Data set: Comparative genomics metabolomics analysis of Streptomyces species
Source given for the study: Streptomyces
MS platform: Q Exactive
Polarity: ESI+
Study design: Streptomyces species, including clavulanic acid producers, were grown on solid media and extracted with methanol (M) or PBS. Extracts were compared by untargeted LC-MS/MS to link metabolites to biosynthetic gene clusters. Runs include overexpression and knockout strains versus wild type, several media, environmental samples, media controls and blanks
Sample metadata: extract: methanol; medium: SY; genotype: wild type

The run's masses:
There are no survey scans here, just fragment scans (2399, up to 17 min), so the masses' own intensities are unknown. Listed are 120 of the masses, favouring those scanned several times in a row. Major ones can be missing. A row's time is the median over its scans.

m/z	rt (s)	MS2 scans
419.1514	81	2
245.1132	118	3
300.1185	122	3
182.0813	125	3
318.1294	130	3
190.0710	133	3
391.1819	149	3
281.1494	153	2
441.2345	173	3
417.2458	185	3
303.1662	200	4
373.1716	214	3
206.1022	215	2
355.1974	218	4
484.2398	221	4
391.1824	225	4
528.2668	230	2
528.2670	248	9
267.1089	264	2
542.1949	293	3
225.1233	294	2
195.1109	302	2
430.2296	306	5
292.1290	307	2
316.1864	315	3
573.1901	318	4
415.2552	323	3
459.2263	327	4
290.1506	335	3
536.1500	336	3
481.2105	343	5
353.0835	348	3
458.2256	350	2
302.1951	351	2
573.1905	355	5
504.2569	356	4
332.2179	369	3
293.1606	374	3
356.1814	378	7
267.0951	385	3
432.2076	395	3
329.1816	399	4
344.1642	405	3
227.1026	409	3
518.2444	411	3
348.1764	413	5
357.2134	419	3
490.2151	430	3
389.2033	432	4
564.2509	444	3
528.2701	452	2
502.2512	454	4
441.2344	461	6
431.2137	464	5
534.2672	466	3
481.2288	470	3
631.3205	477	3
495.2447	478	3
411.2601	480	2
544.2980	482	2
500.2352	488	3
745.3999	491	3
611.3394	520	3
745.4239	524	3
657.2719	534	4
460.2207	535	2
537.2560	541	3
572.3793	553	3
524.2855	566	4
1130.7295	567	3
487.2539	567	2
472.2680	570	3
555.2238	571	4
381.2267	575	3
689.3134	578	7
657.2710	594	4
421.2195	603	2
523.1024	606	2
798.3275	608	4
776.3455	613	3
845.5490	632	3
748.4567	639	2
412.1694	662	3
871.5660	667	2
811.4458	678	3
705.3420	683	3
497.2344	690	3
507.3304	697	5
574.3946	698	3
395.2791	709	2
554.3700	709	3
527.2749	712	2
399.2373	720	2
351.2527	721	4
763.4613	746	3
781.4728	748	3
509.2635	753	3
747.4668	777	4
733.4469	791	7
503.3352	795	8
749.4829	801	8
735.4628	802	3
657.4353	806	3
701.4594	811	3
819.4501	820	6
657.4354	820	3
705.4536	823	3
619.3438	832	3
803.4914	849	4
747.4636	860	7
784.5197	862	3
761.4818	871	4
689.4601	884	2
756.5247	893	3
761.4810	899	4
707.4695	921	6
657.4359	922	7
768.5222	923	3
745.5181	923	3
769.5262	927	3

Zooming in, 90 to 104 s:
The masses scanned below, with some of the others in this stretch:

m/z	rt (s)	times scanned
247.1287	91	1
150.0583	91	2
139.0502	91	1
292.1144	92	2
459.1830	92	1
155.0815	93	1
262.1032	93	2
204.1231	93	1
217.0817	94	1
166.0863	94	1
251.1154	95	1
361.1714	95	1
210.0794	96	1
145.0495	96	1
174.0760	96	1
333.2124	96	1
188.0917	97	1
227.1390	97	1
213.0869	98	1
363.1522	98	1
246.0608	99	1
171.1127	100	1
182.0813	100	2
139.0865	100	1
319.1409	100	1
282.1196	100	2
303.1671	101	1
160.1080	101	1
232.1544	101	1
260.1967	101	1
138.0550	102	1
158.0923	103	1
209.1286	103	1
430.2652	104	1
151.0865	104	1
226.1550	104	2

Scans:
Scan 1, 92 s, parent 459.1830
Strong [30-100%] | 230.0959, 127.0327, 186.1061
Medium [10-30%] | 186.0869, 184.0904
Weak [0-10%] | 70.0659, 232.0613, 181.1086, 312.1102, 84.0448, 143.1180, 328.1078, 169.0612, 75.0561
Tentative composition C18H31N6O4S2+. Estimated probability 0.57.
Peak assignments: m/z 328.1078 C12H18N5O4S+ | m/z 312.1102 C15H22NO2S2+ | m/z 186.1061 C8H16N3S+ | m/z 186.0869 C7H12N3O3+ | m/z 184.0904 C8H14N3S+ | m/z 181.1086 C8H13N4O+ | m/z 169.0612 C7H9N2O3+ | m/z 143.1180 C7H15N2O+ | m/z 127.0327 C5H7N2S+ | m/z 84.0448 C4H6NO+ | m/z 75.0561 C2H7N2O+ | m/z 70.0659 C4H8N+

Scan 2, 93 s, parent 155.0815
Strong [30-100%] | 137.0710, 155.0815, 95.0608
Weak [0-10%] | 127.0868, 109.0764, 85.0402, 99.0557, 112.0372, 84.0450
Composition C7H11N2O2+; not identified further. Estimated probability 1.00.
Peak assignments: m/z 155.0815 C7H11N2O2+ (precursor) | m/z 137.0710 C7H9N2O+ | m/z 127.0868 C6H11N2O+ | m/z 109.0764 C6H9N2+ | m/z 95.0608 C5H7N2+ | m/z 85.0402 C3H5N2O+

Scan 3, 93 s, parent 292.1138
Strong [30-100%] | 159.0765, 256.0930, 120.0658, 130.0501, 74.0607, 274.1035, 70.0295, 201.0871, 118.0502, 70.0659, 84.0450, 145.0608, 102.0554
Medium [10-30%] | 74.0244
C10H18N3O7+; most likely C10H17N3O7 as [M+H]+. No structure assigned. Estimated probability 0.96.
Peak assignments: m/z 274.1035 C10H16N3O6+ | m/z 256.0930 C10H14N3O5+ | m/z 201.0871 C8H13N2O4+ | m/z 159.0765 C6H11N2O3+ | m/z 145.0608 C5H9N2O3+ | m/z 130.0501 C5H8NO3+ | m/z 120.0658 C4H10NO3+ | m/z 118.0502 C4H8NO3+ | m/z 102.0554 C4H8NO2+ | m/z 84.0450 C4H6NO+ | m/z 74.0607 C3H8NO+ | m/z 74.0244 C2H4NO2+ | m/z 70.0659 C4H8N+ | m/z 70.0295 C3H4NO+
Candidates for C10H17N3O7 [M+H]+, with the chance of each: Asp-Gly-Thr, CC(O)C(NC(=O)CNC(=O)C(N)CC(=O)O)C(=O)O, p=11% | something else, p=89%

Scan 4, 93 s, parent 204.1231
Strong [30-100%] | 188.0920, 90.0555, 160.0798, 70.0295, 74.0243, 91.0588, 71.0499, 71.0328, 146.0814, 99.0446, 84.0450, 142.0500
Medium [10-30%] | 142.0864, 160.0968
Tentative composition C9H18NO4+. Estimated probability 0.87.
Peak assignments: m/z 188.0920 C8H14NO4+ | m/z 160.0968 C7H14NO3+ | m/z 146.0814 C6H12NO3+ | m/z 142.0864 C7H12NO2+ | m/z 142.0500 C6H8NO3+ | m/z 99.0446 C5H7O2+ | m/z 90.0555 C3H8NO2+ | m/z 84.0450 C4H6NO+ | m/z 74.0243 C2H4NO2+ | m/z 71.0499 C4H7O+ | m/z 70.0295 C3H4NO+

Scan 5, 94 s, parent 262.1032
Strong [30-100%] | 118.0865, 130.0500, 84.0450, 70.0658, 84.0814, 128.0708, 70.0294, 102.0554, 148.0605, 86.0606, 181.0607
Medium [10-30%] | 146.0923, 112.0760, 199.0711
C9H16N3O6+; most likely C9H15N3O6 as [M+H]+. No structure assigned. Estimated probability 0.80.
Peak assignments: m/z 199.0711 C8H11N2O4+ | m/z 181.0607 C8H9N2O3+ | m/z 148.0605 C5H10NO4+ | m/z 146.0923 C5H12N3O2+ | m/z 130.0500 C5H8NO3+ | m/z 128.0708 C6H10NO2+ | m/z 118.0865 C5H12NO2+ | m/z 112.0760 C6H10NO+ | m/z 102.0554 C4H8NO2+ | m/z 86.0606 C4H8NO+ | m/z 84.0814 C5H10N+ | m/z 84.0450 C4H6NO+ | m/z 70.0658 C4H8N+ | m/z 70.0294 C3H4NO+
Candidates for C9H15N3O6 [M+H]+, with the chance of each: aspartylglutamine, NC(=O)CCC(NC(=O)C(N)CC(=O)O)C(=O)O, p=14% | gamma-Glutamylasparagine, NC(=O)CC(NC(=O)CCC(N)C(=O)O)C(=O)O, p=11% | Aspartyl-Gamma-glutamate, NC(CCC(=O)NC(=O)C(N)CC(=O)O)C(=O)O, p=11% | Asn-Glu, NC(=O)CC(N)C(=O)NC(CCC(=O)O)C(=O)O, p=6% | glu-asn, NC(=O)CC(NC(=O)C(N)CCC(=O)O)C(=O)O, p=3% | something else, p=55%

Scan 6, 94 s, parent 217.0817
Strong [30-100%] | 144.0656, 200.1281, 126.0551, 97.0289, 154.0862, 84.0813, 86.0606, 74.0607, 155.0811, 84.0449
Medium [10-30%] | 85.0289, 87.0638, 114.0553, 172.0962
C8H13N2O5+; most likely C8H12N2O5 as [M+H]+. No structure assigned. Estimated probability 0.85.
Peak assignments: m/z 155.0811 C7H11N2O2+ | m/z 144.0656 C6H10NO3+ | m/z 126.0551 C6H8NO2+ | m/z 114.0553 C5H8NO2+ | m/z 97.0289 C5H5O2+ | m/z 86.0606 C4H8NO+ | m/z 85.0289 C4H5O2+ | m/z 84.0813 C5H10N+ | m/z 84.0449 C4H6NO+ | m/z 74.0607 C3H8NO+
Candidates for C8H9NO5 [M+NH4]+, with the chance of each: Clavulanic acid, O=C(O)C1C(=CCO)OC2CC(=O)N21, p=16% | something else, p=84%

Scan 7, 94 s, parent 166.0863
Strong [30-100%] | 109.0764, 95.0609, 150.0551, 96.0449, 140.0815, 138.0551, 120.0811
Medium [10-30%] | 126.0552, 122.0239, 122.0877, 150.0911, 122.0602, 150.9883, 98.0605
Composition C9H12NO2+; not identified further. This scan alone may not settle the call.

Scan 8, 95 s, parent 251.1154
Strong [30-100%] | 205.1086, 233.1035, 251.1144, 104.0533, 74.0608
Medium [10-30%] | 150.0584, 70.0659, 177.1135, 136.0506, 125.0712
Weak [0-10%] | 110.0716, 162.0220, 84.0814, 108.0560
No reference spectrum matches. Formula: undetermined. Fragments with one fitting formula: 125.0712 C6H9N2O+, 110.0716 C5H8N3+, 108.0560 C5H6N3+, 84.0814 C5H10N+.

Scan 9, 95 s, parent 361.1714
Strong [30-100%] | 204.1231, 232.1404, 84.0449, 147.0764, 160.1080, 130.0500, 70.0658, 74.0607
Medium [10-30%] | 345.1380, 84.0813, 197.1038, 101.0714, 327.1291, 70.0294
Tentative composition C14H25N4O7+. Estimated probability 0.63.
Peak assignments: m/z 204.1231 C9H18NO4+ | m/z 197.1038 C8H13N4O2+ | m/z 160.1080 C6H14N3O2+ | m/z 147.0764 C5H11N2O3+ | m/z 130.0500 C5H8NO3+ | m/z 101.0714 C4H9N2O+ | m/z 84.0813 C5H10N+ | m/z 84.0449 C4H6NO+ | m/z 74.0607 C3H8NO+ | m/z 70.0658 C4H8N+ | m/z 70.0294 C3H4NO+

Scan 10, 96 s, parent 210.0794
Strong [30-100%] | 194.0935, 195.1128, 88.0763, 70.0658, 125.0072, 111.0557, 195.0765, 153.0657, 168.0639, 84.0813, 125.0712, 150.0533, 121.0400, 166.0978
Tentative composition C7H16NO4S+. This scan alone may not settle the call. Some main peaks are unassigned, so the spectrum may be mixed.

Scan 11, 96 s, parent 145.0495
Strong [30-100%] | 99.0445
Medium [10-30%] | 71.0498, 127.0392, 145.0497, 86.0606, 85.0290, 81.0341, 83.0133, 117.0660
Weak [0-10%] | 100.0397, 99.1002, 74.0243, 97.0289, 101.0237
Composition C6H9O4+; not identified further. Estimated probability 1.00.
Peak assignments: m/z 145.0497 C6H9O4+ (precursor) | m/z 127.0392 C6H7O3+ | m/z 101.0237 C4H5O3+ | m/z 99.0445 C5H7O2+ | m/z 97.0289 C5H5O2+ | m/z 85.0290 C4H5O2+ | m/z 83.0133 C4H3O2+ | m/z 81.0341 C5H5O+ | m/z 71.0498 C4H7O+

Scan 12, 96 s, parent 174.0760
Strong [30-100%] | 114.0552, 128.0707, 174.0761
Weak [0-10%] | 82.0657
C7H12NO4+; most likely C7H11NO4 as [M+H]+. No structure assigned. Estimated probability 0.92.
Peak assignments: m/z 174.0761 C7H12NO4+ (precursor) | m/z 128.0707 C6H10NO2+ | m/z 114.0552 C5H8NO2+ | m/z 82.0657 C5H8N+

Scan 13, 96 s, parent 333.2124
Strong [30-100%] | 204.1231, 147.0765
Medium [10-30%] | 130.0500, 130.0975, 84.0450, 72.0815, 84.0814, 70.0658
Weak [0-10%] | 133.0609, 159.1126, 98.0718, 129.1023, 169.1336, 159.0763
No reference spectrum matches. Formula: undetermined. Fragments with one fitting formula: 169.1336 C9H17N2O+, 159.1126 C7H15N2O2+, 159.0763 C6H11N2O3+, 147.0765 C5H11N2O3+, 130.0975 C5H12N3O+, 130.0500 C5H8NO3+, 129.1023 C6H13N2O+, 98.0718 C4H8N3+, 84.0814 C5H10N+, 84.0450 C4H6NO+.

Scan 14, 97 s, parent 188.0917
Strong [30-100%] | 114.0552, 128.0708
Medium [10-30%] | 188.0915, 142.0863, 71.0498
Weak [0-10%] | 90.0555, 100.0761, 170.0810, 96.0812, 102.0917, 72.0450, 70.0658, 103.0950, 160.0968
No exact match. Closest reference: a known compound, CC(=O)OCC(NC(C)C(=O)O)C(=O)O ([M+H]+ 220.0816), shifted by -31.9898 (-O2). Ion C8H14NO4+, neutral C8H13NO4. Treat the relationship as a lead only.
Peak assignments: m/z 188.0915 C8H14NO4+ (precursor) | m/z 170.0810 C8H12NO3+ | m/z 142.0863 C7H12NO2+ | m/z 128.0708 C6H10NO2+ | m/z 114.0552 C5H8NO2+ | m/z 100.0761 C5H10NO+ | m/z 96.0812 C6H10N+ | m/z 70.0658 C4H8N+

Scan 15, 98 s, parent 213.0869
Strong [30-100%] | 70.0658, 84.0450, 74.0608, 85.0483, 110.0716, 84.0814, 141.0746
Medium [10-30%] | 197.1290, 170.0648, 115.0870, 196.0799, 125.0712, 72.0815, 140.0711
C9H13N2O4+; most likely C9H12N2O4 as [M+H]+. No structure assigned. Estimated probability 0.80.
Peak assignments: m/z 140.0711 C7H10NO2+ | m/z 125.0712 C6H9N2O+ | m/z 115.0870 C5H11N2O+ | m/z 84.0814 C5H10N+ | m/z 84.0450 C4H6NO+ | m/z 74.0608 C3H8NO+ | m/z 72.0815 C4H10N+ | m/z 70.0658 C4H8N+

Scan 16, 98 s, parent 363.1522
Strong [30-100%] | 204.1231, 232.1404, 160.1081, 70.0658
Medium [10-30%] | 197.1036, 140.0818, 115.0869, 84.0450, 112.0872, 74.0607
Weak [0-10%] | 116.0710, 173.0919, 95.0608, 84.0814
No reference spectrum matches. Formula: undetermined. Fragments with one fitting formula: 173.0919 C7H13N2O3+, 160.1081 C6H14N3O2+, 140.0818 C6H10N3O+, 116.0710 C5H10NO2+, 115.0869 C5H11N2O+, 112.0872 C5H10N3+, 95.0608 C5H7N2+, 84.0814 C5H10N+, 84.0450 C4H6NO+.

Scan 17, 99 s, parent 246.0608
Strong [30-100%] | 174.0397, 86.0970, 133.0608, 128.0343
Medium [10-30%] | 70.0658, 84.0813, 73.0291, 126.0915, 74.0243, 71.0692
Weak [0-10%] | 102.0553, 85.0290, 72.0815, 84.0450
Tentative composition C9H12NO7+. Estimated probability 0.53.
Peak assignments: m/z 174.0397 C6H8NO5+ | m/z 128.0343 C5H6NO3+ | m/z 102.0553 C4H8NO2+ | m/z 85.0290 C4H5O2+ | m/z 84.0813 C5H10N+ | m/z 84.0450 C4H6NO+ | m/z 74.0243 C2H4NO2+ | m/z 73.0291 C3H5O2+ | m/z 70.0658 C4H8N+

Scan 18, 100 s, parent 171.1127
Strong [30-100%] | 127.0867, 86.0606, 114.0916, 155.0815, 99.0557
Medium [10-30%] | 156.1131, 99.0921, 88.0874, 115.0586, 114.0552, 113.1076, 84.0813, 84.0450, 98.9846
Composition C8H15N2O2+; not identified further. Estimated probability 0.98.
Peak assignments: m/z 155.0815 C7H11N2O2+ | m/z 127.0867 C6H11N2O+ | m/z 114.0916 C6H12NO+ | m/z 114.0552 C5H8NO2+ | m/z 113.1076 C6H13N2+ | m/z 99.0921 C5H11N2+ | m/z 99.0557 C4H7N2O+ | m/z 86.0606 C4H8NO+ | m/z 84.0813 C5H10N+ | m/z 84.0450 C4H6NO+

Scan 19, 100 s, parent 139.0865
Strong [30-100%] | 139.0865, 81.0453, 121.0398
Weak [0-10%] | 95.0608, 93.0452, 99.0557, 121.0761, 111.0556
C7H11N2O+; most likely C7H10N2O as [M+H]+. No structure assigned. Estimated probability 0.71.
Peak assignments: m/z 139.0865 C7H11N2O+ (precursor) | m/z 99.0557 C4H7N2O+ | m/z 95.0608 C5H7N2+ | m/z 93.0452 C5H5N2+ | m/z 81.0453 C4H5N2+
Candidates for C7H10N2O [M+H]+, with the chance of each: 4-(1H-imidazol-5-yl)butan-2-one, CC(=O)CCc1cnc[nH]1, p=34% | something else, p=66%

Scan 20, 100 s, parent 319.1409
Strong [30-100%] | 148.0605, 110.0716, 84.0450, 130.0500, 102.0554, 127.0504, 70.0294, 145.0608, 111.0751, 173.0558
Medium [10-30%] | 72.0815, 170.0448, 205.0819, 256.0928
C15H19N4O4+; most likely C15H18N4O4 as [M+H]+. No structure assigned. This scan alone may not settle the call. Estimated probability 0.85.
Peak assignments: m/z 173.0558 C6H9N2O4+ | m/z 170.0448 C7H8NO4+ | m/z 148.0605 C5H10NO4+ | m/z 145.0608 C5H9N2O3+ | m/z 130.0500 C5H8NO3+ | m/z 127.0504 C5H7N2O2+ | m/z 110.0716 C5H8N3+ | m/z 102.0554 C4H8NO2+ | m/z 84.0450 C4H6NO+ | m/z 72.0815 C4H10N+ | m/z 70.0294 C3H4NO+

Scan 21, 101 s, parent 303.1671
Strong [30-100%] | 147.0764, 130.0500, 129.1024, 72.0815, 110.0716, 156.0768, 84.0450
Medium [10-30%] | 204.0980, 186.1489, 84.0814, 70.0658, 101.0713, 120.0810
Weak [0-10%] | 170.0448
C12H23N4O5+; most likely C12H22N4O5 as [M+H]+. No structure assigned. Estimated probability 0.94.
Peak assignments: m/z 204.0980 C7H14N3O4+ | m/z 186.1489 C10H20NO2+ | m/z 170.0448 C7H8NO4+ | m/z 156.0768 C6H10N3O2+ | m/z 147.0764 C5H11N2O3+ | m/z 130.0500 C5H8NO3+ | m/z 129.1024 C6H13N2O+ | m/z 120.0810 C8H10N+ | m/z 110.0716 C5H8N3+ | m/z 101.0713 C4H9N2O+ | m/z 84.0814 C5H10N+ | m/z 84.0450 C4H6NO+ | m/z 72.0815 C4H10N+ | m/z 70.0658 C4H8N+
Candidates for C12H22N4O5 [M+H]+, with the chance of each: Gly-Val-Gln, CC(C)C(NC(=O)CN)C(=O)NC(CCC(N)=O)C(=O)O, p=41% | something else, p=59%

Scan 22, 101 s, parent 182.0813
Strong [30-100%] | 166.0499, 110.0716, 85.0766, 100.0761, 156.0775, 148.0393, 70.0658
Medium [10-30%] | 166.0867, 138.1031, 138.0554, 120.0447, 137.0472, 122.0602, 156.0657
C9H12NO3+; most likely C9H11NO3 as [M+H]+. No structure assigned. Estimated probability 0.83.
Peak assignments: m/z 166.0499 C8H8NO3+ | m/z 156.0657 C7H10NO3+ | m/z 148.0393 C8H6NO2+ | m/z 138.0554 C7H8NO2+ | m/z 137.0472 C7H7NO2+• | m/z 122.0602 C7H8NO+ | m/z 120.0447 C7H6NO+ | m/z 100.0761 C5H10NO+ | m/z 70.0658 C4H8N+

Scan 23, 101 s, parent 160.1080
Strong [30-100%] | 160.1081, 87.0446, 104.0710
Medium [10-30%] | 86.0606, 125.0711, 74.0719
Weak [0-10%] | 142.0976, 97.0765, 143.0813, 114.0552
Composition C6H14N3O2+; not identified further. Estimated probability 1.00.
Peak assignments: m/z 160.1081 C6H14N3O2+ (precursor) | m/z 142.0976 C6H12N3O+ | m/z 125.0711 C6H9N2O+ | m/z 104.0710 C4H10NO2+ | m/z 97.0765 C5H9N2+ | m/z 87.0446 C4H7O2+ | m/z 86.0606 C4H8NO+

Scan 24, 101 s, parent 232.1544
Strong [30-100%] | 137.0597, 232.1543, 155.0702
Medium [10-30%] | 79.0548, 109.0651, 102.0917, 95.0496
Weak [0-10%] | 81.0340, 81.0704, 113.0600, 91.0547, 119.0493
Composition C11H22NO4+; not identified further. Estimated probability 1.00.
Peak assignments: m/z 232.1543 C11H22NO4+ (precursor) | m/z 155.0702 C8H11O3+ | m/z 137.0597 C8H9O2+ | m/z 113.0600 C6H9O2+ | m/z 109.0651 C7H9O+ | m/z 95.0496 C6H7O+ | m/z 81.0704 C6H9+ | m/z 81.0340 C5H5O+ | m/z 79.0548 C6H7+

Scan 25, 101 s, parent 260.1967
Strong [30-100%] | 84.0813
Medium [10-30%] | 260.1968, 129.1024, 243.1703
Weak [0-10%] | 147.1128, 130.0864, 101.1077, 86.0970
H-Lys-Leu-OH, C12H25N3O3, [M+H]+, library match (level 2). SMILES CC(C)CC(NC(=O)C(N)CCCCN)C(=O)O Regioisomers cannot be ruled out by MS2.
Peak assignments: m/z 260.1968 C12H26N3O3+ (precursor) | m/z 243.1703 C12H23N2O3+ | m/z 147.1128 C6H15N2O2+ | m/z 130.0864 C6H12NO2+ | m/z 129.1024 C6H13N2O+ | m/z 101.1077 C5H13N2+ | m/z 86.0970 C5H12N+ | m/z 84.0813 C5H10N+

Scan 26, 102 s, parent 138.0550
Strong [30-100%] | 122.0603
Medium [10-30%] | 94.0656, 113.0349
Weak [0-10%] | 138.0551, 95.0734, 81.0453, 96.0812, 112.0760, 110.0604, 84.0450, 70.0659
Composition C7H8NO2+; not identified further.

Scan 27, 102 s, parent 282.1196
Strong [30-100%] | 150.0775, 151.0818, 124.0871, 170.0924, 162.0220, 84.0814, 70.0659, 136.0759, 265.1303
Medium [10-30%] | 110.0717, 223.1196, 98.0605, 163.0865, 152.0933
Tentative composition C11H16N5O4+. Estimated probability 0.87.
Peak assignments: m/z 223.1196 C10H15N4O2+ | m/z 170.0924 C7H12N3O2+ | m/z 163.0865 C9H11N2O+ | m/z 152.0933 C6H10N5+ | m/z 150.0775 C6H8N5+ | m/z 136.0759 C8H10NO+ | m/z 124.0871 C6H10N3+ | m/z 110.0717 C5H8N3+ | m/z 98.0605 C5H8NO+ | m/z 84.0814 C5H10N+ | m/z 70.0659 C4H8N+

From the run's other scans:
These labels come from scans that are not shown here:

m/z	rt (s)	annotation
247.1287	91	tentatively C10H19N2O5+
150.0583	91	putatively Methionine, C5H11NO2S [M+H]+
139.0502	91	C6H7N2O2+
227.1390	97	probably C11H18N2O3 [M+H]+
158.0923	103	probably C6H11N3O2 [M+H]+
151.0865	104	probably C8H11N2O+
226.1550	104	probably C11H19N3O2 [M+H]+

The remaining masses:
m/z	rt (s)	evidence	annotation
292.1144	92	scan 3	probably C10H17N3O7 [M+H]+
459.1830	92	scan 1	tentatively C18H31N6O4S2+
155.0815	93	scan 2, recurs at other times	C7H11N2O2+ (perhaps background, or a peak's tail)
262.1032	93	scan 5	probably C9H15N3O6 [M+H]+
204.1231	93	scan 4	tentatively C9H18NO4+
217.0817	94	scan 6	probably C8H12N2O5 [M+H]+
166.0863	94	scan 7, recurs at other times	probably C9H12NO2+ (perhaps background, or a peak's tail)
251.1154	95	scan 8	unknown
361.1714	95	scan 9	tentatively C14H25N4O7+
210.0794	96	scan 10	tentatively C7H16NO4S+ (the spectrum may be mixed)
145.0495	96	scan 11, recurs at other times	C6H9O4+ (perhaps background, or a peak's tail)
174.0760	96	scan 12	probably C7H11NO4 [M+H]+
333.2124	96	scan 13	unknown
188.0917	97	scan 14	probably C8H13NO4 [M+H]+
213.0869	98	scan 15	probably C9H12N2O4 [M+H]+
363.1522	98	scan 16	unknown
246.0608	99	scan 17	tentatively C9H12NO7+
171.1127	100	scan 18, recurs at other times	C8H15N2O2+ (perhaps background, or a peak's tail)
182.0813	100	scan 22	probably C9H11NO3 [M+H]+
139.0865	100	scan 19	probably C7H10N2O [M+H]+
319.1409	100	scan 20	probably C15H18N4O4 [M+H]+
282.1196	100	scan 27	tentatively C11H16N5O4+
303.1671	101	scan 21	probably C12H22N4O5 [M+H]+
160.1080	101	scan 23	C6H14N3O2+
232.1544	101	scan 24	C11H22NO4+
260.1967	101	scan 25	putatively H-Lys-Leu-OH or an isomer, C12H25N3O3 [M+H]+
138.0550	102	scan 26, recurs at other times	probably C7H8NO2+ (perhaps background, or a peak's tail)
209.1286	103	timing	probably [M+H-NH3]+ of the molecule that gives 226.1550 (C11H19N3O2)
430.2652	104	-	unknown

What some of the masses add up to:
- At 104 s, 2 masses probably come from one molecule, C11H19N3O2: 226.1550 [M+H]+ and 209.1286 [M+H-NH3]+.